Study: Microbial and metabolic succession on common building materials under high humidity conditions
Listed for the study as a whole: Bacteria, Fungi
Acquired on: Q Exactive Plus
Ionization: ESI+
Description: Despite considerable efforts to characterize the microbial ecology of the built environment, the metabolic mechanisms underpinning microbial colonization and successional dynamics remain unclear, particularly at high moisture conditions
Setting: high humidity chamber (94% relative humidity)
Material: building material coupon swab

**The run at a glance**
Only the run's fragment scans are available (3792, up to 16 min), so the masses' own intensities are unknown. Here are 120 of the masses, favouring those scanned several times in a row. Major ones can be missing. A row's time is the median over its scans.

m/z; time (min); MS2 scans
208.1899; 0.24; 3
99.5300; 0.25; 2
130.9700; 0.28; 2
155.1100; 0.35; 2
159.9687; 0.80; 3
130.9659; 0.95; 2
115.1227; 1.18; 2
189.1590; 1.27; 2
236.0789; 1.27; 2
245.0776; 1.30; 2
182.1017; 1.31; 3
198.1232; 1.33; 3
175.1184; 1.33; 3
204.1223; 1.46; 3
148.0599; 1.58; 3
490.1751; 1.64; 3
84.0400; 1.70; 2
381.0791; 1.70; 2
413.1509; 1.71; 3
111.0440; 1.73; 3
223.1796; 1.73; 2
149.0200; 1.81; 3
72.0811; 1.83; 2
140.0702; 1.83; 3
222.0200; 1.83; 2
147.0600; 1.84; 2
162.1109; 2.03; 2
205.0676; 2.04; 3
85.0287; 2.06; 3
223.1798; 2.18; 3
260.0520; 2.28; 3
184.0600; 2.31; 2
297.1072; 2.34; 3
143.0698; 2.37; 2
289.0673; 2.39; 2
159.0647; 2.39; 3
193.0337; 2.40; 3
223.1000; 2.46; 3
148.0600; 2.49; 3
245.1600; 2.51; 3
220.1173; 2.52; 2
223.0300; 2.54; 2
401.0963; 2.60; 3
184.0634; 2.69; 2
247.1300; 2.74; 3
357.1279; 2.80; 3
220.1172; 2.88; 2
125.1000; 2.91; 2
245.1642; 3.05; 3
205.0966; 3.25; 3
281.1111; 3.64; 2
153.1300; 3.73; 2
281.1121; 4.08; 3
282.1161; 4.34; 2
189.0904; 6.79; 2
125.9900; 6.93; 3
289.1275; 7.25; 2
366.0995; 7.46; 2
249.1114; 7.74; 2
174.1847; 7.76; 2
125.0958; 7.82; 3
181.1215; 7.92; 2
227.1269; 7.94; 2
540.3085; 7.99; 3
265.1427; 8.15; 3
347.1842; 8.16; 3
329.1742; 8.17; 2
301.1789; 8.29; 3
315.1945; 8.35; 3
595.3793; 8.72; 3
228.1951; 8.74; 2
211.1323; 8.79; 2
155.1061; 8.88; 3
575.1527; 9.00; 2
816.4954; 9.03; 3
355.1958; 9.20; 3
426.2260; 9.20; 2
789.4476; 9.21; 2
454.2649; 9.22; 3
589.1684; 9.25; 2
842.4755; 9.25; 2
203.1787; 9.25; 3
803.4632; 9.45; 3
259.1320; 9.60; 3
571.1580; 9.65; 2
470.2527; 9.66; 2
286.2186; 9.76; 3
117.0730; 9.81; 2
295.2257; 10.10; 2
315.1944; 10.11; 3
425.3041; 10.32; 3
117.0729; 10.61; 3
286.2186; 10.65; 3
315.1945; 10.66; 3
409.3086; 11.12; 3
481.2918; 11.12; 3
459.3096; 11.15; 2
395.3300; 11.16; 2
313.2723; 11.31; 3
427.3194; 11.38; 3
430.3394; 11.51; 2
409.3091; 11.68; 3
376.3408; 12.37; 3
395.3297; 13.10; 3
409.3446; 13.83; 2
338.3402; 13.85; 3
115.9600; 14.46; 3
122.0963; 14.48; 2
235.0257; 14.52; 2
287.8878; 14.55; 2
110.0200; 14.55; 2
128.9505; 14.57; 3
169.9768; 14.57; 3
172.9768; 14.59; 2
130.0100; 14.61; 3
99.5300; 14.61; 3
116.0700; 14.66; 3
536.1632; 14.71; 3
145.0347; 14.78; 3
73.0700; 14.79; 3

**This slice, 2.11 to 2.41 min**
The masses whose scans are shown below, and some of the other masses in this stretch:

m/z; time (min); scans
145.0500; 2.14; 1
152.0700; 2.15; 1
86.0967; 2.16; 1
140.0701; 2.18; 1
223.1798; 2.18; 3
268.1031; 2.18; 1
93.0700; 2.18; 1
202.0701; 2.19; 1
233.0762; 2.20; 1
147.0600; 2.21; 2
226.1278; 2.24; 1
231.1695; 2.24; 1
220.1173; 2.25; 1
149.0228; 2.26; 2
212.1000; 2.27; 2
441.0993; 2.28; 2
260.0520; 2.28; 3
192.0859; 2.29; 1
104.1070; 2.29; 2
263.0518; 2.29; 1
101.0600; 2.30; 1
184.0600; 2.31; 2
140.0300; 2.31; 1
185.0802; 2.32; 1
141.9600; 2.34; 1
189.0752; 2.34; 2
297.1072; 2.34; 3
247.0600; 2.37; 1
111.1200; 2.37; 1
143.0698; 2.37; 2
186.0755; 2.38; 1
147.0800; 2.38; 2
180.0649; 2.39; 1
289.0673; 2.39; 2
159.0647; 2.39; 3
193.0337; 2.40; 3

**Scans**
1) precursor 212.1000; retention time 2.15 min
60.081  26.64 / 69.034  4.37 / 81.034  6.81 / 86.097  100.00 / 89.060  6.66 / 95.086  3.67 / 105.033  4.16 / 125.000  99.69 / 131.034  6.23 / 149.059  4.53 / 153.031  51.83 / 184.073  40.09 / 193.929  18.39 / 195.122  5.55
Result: By mass alone: 89.060 C4H9O2+, 86.097 C5H12N+, 60.081 C3H10N+.

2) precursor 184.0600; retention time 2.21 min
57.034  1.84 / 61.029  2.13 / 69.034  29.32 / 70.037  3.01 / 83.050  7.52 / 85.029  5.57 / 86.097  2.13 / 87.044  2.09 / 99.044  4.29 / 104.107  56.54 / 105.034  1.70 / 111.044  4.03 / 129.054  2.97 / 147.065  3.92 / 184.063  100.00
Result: By mass alone: 129.054 C6H9O3+, 111.044 C6H7O2+, 99.044 C5H7O2+, 85.029 C4H5O2+, 83.050 C5H7O+, 69.034 C4H5O+.

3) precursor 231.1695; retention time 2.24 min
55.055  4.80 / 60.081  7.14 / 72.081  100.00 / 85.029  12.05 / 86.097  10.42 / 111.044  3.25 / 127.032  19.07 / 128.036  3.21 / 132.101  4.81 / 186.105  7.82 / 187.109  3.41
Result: Likely formula C11H22N2O3 ([M+H]+, ion C11H23N2O3+). Class: Carboxylic acids and derivatives.
Candidates for C11H22N2O3 [M+H]+, with the chance of each:
Valylleucine, CC(C)CC(NC(=O)C(N)C(C)C)C(=O)O, p=7%
ValylIsoleucine, CCC(C)C(NC(=O)C(N)C(C)C)C(=O)O, p=7%
something else, p=86%
Peak formulas, by exact mass:
132.101 C6H14NO2+
86.097 C5H12N+
85.029 C4H5O2+
72.081 C4H10N+
60.081 C3H10N+
55.055 C4H7+

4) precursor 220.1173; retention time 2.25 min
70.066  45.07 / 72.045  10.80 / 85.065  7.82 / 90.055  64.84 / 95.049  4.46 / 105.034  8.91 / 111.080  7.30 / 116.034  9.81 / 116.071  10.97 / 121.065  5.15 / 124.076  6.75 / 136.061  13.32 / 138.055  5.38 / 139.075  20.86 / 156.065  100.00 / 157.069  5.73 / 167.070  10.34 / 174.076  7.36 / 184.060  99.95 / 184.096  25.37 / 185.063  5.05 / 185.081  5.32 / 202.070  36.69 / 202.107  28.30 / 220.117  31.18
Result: [M+H]+ of C9H17NO5; a weak lead is pantothenic acid, CC(C)(CO)C(O)C(=O)NCCC(=O)O or something close to it.
Candidates for C9H17NO5 [M+H]+, with the chance of each:
pantothenic acid, CC(C)(CO)C(O)C(=O)NCCC(=O)O, p=26%
something else, p=74%
Peak formulas, by exact mass:
220.117 C9H18NO5+ (precursor)
202.107 C9H16NO4+
185.081 C9H13O4+
184.096 C9H14NO3+
174.076 C7H12NO4+
167.070 C9H11O3+
156.065 C7H10NO3+
139.075 C8H11O2+
138.055 C7H8NO2+
124.076 C7H10NO+
121.065 C8H9O+
116.071 C5H10NO2+
116.034 C4H6NO3+
111.080 C7H11O+
105.034 C7H5O+
95.049 C6H7O+
90.055 C3H8NO2+
85.065 C5H9O+
72.045 C3H6NO+
70.066 C4H8N+

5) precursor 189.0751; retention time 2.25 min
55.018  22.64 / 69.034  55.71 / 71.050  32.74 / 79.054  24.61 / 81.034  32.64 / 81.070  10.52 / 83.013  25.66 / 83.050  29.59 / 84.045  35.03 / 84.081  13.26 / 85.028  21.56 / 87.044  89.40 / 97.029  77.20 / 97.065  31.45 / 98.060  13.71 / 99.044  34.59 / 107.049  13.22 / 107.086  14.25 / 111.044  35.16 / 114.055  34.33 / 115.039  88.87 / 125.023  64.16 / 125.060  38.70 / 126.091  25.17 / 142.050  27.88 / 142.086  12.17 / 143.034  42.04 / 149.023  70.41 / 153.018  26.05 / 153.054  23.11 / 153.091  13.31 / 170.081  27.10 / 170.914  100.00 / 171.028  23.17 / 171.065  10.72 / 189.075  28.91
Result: Mass differences fit H2O to 171.065, 2 H2O to 153.054, C2H6O to 143.034, CH2O2 + H2O to 125.060. By mass alone: 142.050 C6H8NO3+, 126.091 C7H12NO+, 125.060 C7H9O2+, 115.039 C5H7O3+, 114.055 C5H8NO2+, 111.044 C6H7O2+, 99.044 C5H7O2+, 98.060 C5H8NO+, 97.065 C6H9O+, 97.029 C5H5O2+, 87.044 C4H7O2+, 85.028 C4H5O2+, 84.081 C5H10N+, 84.045 C4H6NO+, 83.050 C5H7O+, 83.013 C4H3O2+, 81.070 C6H9+, 81.034 C5H5O+, 79.054 C6H7+, 71.050 C4H7O+, 69.034 C4H5O+, 55.018 C3H3O+.

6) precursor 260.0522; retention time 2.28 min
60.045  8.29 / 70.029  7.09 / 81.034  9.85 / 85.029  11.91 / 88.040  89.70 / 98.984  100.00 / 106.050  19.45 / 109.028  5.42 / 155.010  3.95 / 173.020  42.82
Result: Likely glycero-3-phosphoserine, NC(COP(=O)(O)OCC(O)CO)C(=O)O (C6H14NO8P, [M+H]+). Class: Glycerophospholipids.
Candidates for C6H14NO8P [M+H]+, with the chance of each:
glycero-3-phosphoserine, NC(COP(=O)(O)OCC(O)CO)C(=O)O, p=74%
NC(COP(=O)(O)OC(CO)CO)C(=O)O, p=5%
something else, p=21%
Peak formulas, by exact mass:
173.020 C3H10O6P+
109.028 C6H5O2+
106.050 C3H8NO3+
98.984 H4O4P+
88.040 C3H6NO2+
85.029 C4H5O2+
81.034 C5H5O+
70.029 C3H4NO+
60.045 C2H6NO+

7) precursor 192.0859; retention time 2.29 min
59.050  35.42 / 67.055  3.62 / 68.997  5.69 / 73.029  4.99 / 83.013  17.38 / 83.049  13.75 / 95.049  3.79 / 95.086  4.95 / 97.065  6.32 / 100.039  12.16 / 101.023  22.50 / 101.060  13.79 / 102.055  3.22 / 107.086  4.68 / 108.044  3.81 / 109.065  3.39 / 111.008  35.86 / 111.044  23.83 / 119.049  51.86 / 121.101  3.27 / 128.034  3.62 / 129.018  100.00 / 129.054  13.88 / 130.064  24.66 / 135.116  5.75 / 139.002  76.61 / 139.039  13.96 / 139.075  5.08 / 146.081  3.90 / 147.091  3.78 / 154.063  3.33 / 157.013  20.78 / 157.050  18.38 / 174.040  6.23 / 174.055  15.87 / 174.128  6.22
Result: Likely formula C7H10O5 ([M+NH4]+, ion C7H14NO5+).
Peak formulas, by exact mass:
157.050 C7H9O4+
139.039 C7H7O3+
129.054 C6H9O3+
129.018 C5H5O4+
111.044 C6H7O2+
111.008 C5H3O3+
101.060 C5H9O2+
101.023 C4H5O3+
97.065 C6H9O+
83.049 C5H7O+
83.013 C4H3O2+
73.029 C3H5O2+
68.997 C3HO2+
59.050 C3H7O+

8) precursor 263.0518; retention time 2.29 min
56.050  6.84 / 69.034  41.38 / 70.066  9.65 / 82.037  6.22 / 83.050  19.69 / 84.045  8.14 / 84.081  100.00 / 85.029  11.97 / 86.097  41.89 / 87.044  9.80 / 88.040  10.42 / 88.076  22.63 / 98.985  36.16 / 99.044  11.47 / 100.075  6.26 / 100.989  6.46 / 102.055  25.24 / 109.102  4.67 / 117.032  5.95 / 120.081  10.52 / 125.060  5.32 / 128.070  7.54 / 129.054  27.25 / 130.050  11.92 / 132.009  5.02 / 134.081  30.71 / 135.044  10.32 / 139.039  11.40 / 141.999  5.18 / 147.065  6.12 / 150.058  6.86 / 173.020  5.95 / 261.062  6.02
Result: Candidate ion formulas, none certain: C9H15N2O3S2+ 0.08. By mass alone: 139.039 C7H7O3+, 130.050 C5H8NO3+, 129.054 C6H9O3+, 125.060 C7H9O2+, 102.055 C4H8NO2+, 100.075 C5H10NO+, 99.044 C5H7O2+, 88.040 C3H6NO2+, 87.044 C4H7O2+, 85.029 C4H5O2+, 83.050 C5H7O+, 69.034 C4H5O+, 56.050 C3H6N+.

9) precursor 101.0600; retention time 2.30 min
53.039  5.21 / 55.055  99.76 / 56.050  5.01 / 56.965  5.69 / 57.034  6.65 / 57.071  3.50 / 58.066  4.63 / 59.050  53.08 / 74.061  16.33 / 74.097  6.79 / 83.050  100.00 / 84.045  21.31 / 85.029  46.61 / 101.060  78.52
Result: Likely formula C5H8O2 ([M+H]+, ion C5H9O2+).
Candidates for C5H8O2 [M+H]+, with the chance of each:
Acetylacetone, CC(=O)CC(C)=O, p=35%
4-Oxopentanal, CC(=O)CCC=O, p=10%
Glutaraldehyde, O=CCCCC=O, p=9%
something else, p=46%
Peak formulas, by exact mass:
101.060 C5H9O2+ (precursor)
85.029 C4H5O2+
83.050 C5H7O+
59.050 C3H7O+
57.034 C3H5O+
55.055 C4H7+
53.039 C4H5+

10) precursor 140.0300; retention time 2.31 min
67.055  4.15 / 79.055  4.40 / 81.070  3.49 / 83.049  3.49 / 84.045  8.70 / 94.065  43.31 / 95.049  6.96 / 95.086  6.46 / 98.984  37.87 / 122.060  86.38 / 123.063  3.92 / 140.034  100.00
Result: By mass alone: 95.049 C6H7O+, 79.055 C6H7+.

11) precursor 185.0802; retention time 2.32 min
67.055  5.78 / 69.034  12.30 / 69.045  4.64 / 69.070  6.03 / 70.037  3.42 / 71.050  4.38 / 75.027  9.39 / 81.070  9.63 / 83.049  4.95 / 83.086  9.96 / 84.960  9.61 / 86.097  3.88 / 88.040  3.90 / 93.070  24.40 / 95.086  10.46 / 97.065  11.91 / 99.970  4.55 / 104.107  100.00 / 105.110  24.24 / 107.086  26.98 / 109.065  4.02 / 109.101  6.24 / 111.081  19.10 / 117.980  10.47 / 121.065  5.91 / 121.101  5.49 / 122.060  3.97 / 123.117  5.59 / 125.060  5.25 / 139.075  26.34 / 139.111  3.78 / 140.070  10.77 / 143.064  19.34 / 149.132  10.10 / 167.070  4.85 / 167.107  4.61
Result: Likely formula C9H12O4 ([M+H]+, ion C9H13O4+).

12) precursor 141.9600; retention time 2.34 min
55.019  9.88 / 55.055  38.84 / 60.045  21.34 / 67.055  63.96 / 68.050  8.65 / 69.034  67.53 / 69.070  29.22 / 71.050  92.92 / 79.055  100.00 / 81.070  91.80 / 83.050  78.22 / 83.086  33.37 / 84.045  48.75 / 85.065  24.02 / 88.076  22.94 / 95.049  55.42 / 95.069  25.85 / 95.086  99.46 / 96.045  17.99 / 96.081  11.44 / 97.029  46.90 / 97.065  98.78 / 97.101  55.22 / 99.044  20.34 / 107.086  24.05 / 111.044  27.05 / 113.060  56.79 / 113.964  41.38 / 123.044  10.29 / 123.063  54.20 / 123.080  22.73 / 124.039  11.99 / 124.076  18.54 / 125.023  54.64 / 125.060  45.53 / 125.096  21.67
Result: No confident match or formula.

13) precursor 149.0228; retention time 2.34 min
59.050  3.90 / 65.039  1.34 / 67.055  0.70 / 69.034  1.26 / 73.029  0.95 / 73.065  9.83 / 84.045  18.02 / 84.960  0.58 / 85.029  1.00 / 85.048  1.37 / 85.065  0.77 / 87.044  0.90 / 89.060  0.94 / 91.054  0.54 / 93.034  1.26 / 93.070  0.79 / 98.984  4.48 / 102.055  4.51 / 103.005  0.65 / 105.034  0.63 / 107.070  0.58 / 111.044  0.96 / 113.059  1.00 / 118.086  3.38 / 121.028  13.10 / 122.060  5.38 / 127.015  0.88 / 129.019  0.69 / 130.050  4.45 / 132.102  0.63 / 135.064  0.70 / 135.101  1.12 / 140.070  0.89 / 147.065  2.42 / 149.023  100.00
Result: Best ion formula, uncertain: C8H5O3+.

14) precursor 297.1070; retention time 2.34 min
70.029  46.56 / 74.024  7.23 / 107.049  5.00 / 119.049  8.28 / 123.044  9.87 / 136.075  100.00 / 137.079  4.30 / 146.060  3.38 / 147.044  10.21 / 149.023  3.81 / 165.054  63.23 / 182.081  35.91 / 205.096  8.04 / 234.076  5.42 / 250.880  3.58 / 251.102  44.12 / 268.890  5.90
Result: [M+H]+ of C13H16N2O6; best candidate, uncertain: NC(CC(=O)NC(Cc1ccc(O)cc1)C(=O)O)C(=O)O.
Candidates for C13H16N2O6 [M+H]+, with the chance of each:
NC(CC(=O)NC(Cc1ccc(O)cc1)C(=O)O)C(=O)O, p=62%
Aspartyltyrosine, NC(CC(=O)O)C(=O)NC(Cc1ccc(O)cc1)C(=O)O, p=9%
something else, p=29%
Peak formulas, by exact mass:
251.102 C12H15N2O4+
234.076 C12H12NO4+
205.096 C11H13N2O2+
182.081 C9H12NO3+
165.054 C9H9O3+
147.044 C9H7O2+
136.075 C8H10NO+
123.044 C7H7O2+
119.049 C8H7O+
107.049 C7H7O+
74.024 C2H4NO2+
70.029 C3H4NO+

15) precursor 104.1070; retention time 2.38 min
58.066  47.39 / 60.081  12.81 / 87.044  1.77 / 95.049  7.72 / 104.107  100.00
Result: [M]+ of C5H14NO; a weak lead is Choline, C[N+](C)(C)CCO or something close to it. Class: Organonitrogen compounds.
Candidates for C5H14NO [M]+, with the chance of each:
Choline, C[N+](C)(C)CCO, p=46%
something else, p=54%
Peak formulas, by exact mass:
104.107 C5H14NO+ (precursor)
60.081 C3H10N+
58.066 C3H8N+

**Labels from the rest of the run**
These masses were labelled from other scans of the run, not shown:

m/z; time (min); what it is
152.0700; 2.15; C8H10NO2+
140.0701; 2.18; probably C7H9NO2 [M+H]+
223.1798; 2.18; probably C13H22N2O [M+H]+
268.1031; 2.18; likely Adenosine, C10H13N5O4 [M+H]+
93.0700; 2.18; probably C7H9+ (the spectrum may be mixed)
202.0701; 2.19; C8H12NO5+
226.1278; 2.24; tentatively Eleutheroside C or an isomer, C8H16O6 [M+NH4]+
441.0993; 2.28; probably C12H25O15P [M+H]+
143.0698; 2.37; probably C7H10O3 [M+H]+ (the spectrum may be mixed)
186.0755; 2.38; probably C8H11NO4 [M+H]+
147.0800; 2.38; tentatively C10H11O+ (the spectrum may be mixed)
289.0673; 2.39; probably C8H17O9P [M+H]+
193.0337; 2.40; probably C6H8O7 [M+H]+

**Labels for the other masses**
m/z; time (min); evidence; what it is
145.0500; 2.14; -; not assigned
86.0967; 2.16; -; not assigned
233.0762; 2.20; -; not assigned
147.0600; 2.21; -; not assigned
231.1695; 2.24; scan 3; probably C11H22N2O3 [M+H]+
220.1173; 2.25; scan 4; tentatively pantothenic acid or an isomer, C9H17NO5 [M+H]+
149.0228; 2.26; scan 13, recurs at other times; tentatively C8H5O3+ (perhaps background, or a peak's tail)
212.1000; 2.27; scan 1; not assigned
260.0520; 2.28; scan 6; likely glycero-3-phosphoserine, C6H14NO8P [M+H]+
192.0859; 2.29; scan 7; probably C7H10O5 [M+NH4]+
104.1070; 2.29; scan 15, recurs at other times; tentatively Choline or an isomer, C5H14NO [M]+ (perhaps background, or a peak's tail)
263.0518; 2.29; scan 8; not assigned
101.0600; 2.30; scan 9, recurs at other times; probably C5H8O2 [M+H]+ (perhaps background, or a peak's tail)
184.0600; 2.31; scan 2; not assigned
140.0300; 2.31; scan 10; not assigned
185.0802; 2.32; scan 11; probably C9H12O4 [M+H]+
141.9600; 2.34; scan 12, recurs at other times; not assigned (perhaps background, or a peak's tail)
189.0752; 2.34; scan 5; not assigned
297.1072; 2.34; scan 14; tentatively NC(CC(=O)NC(Cc1ccc(O)cc1)C(=O)O)C(=O)O, C13H16N2O6 [M+H]+
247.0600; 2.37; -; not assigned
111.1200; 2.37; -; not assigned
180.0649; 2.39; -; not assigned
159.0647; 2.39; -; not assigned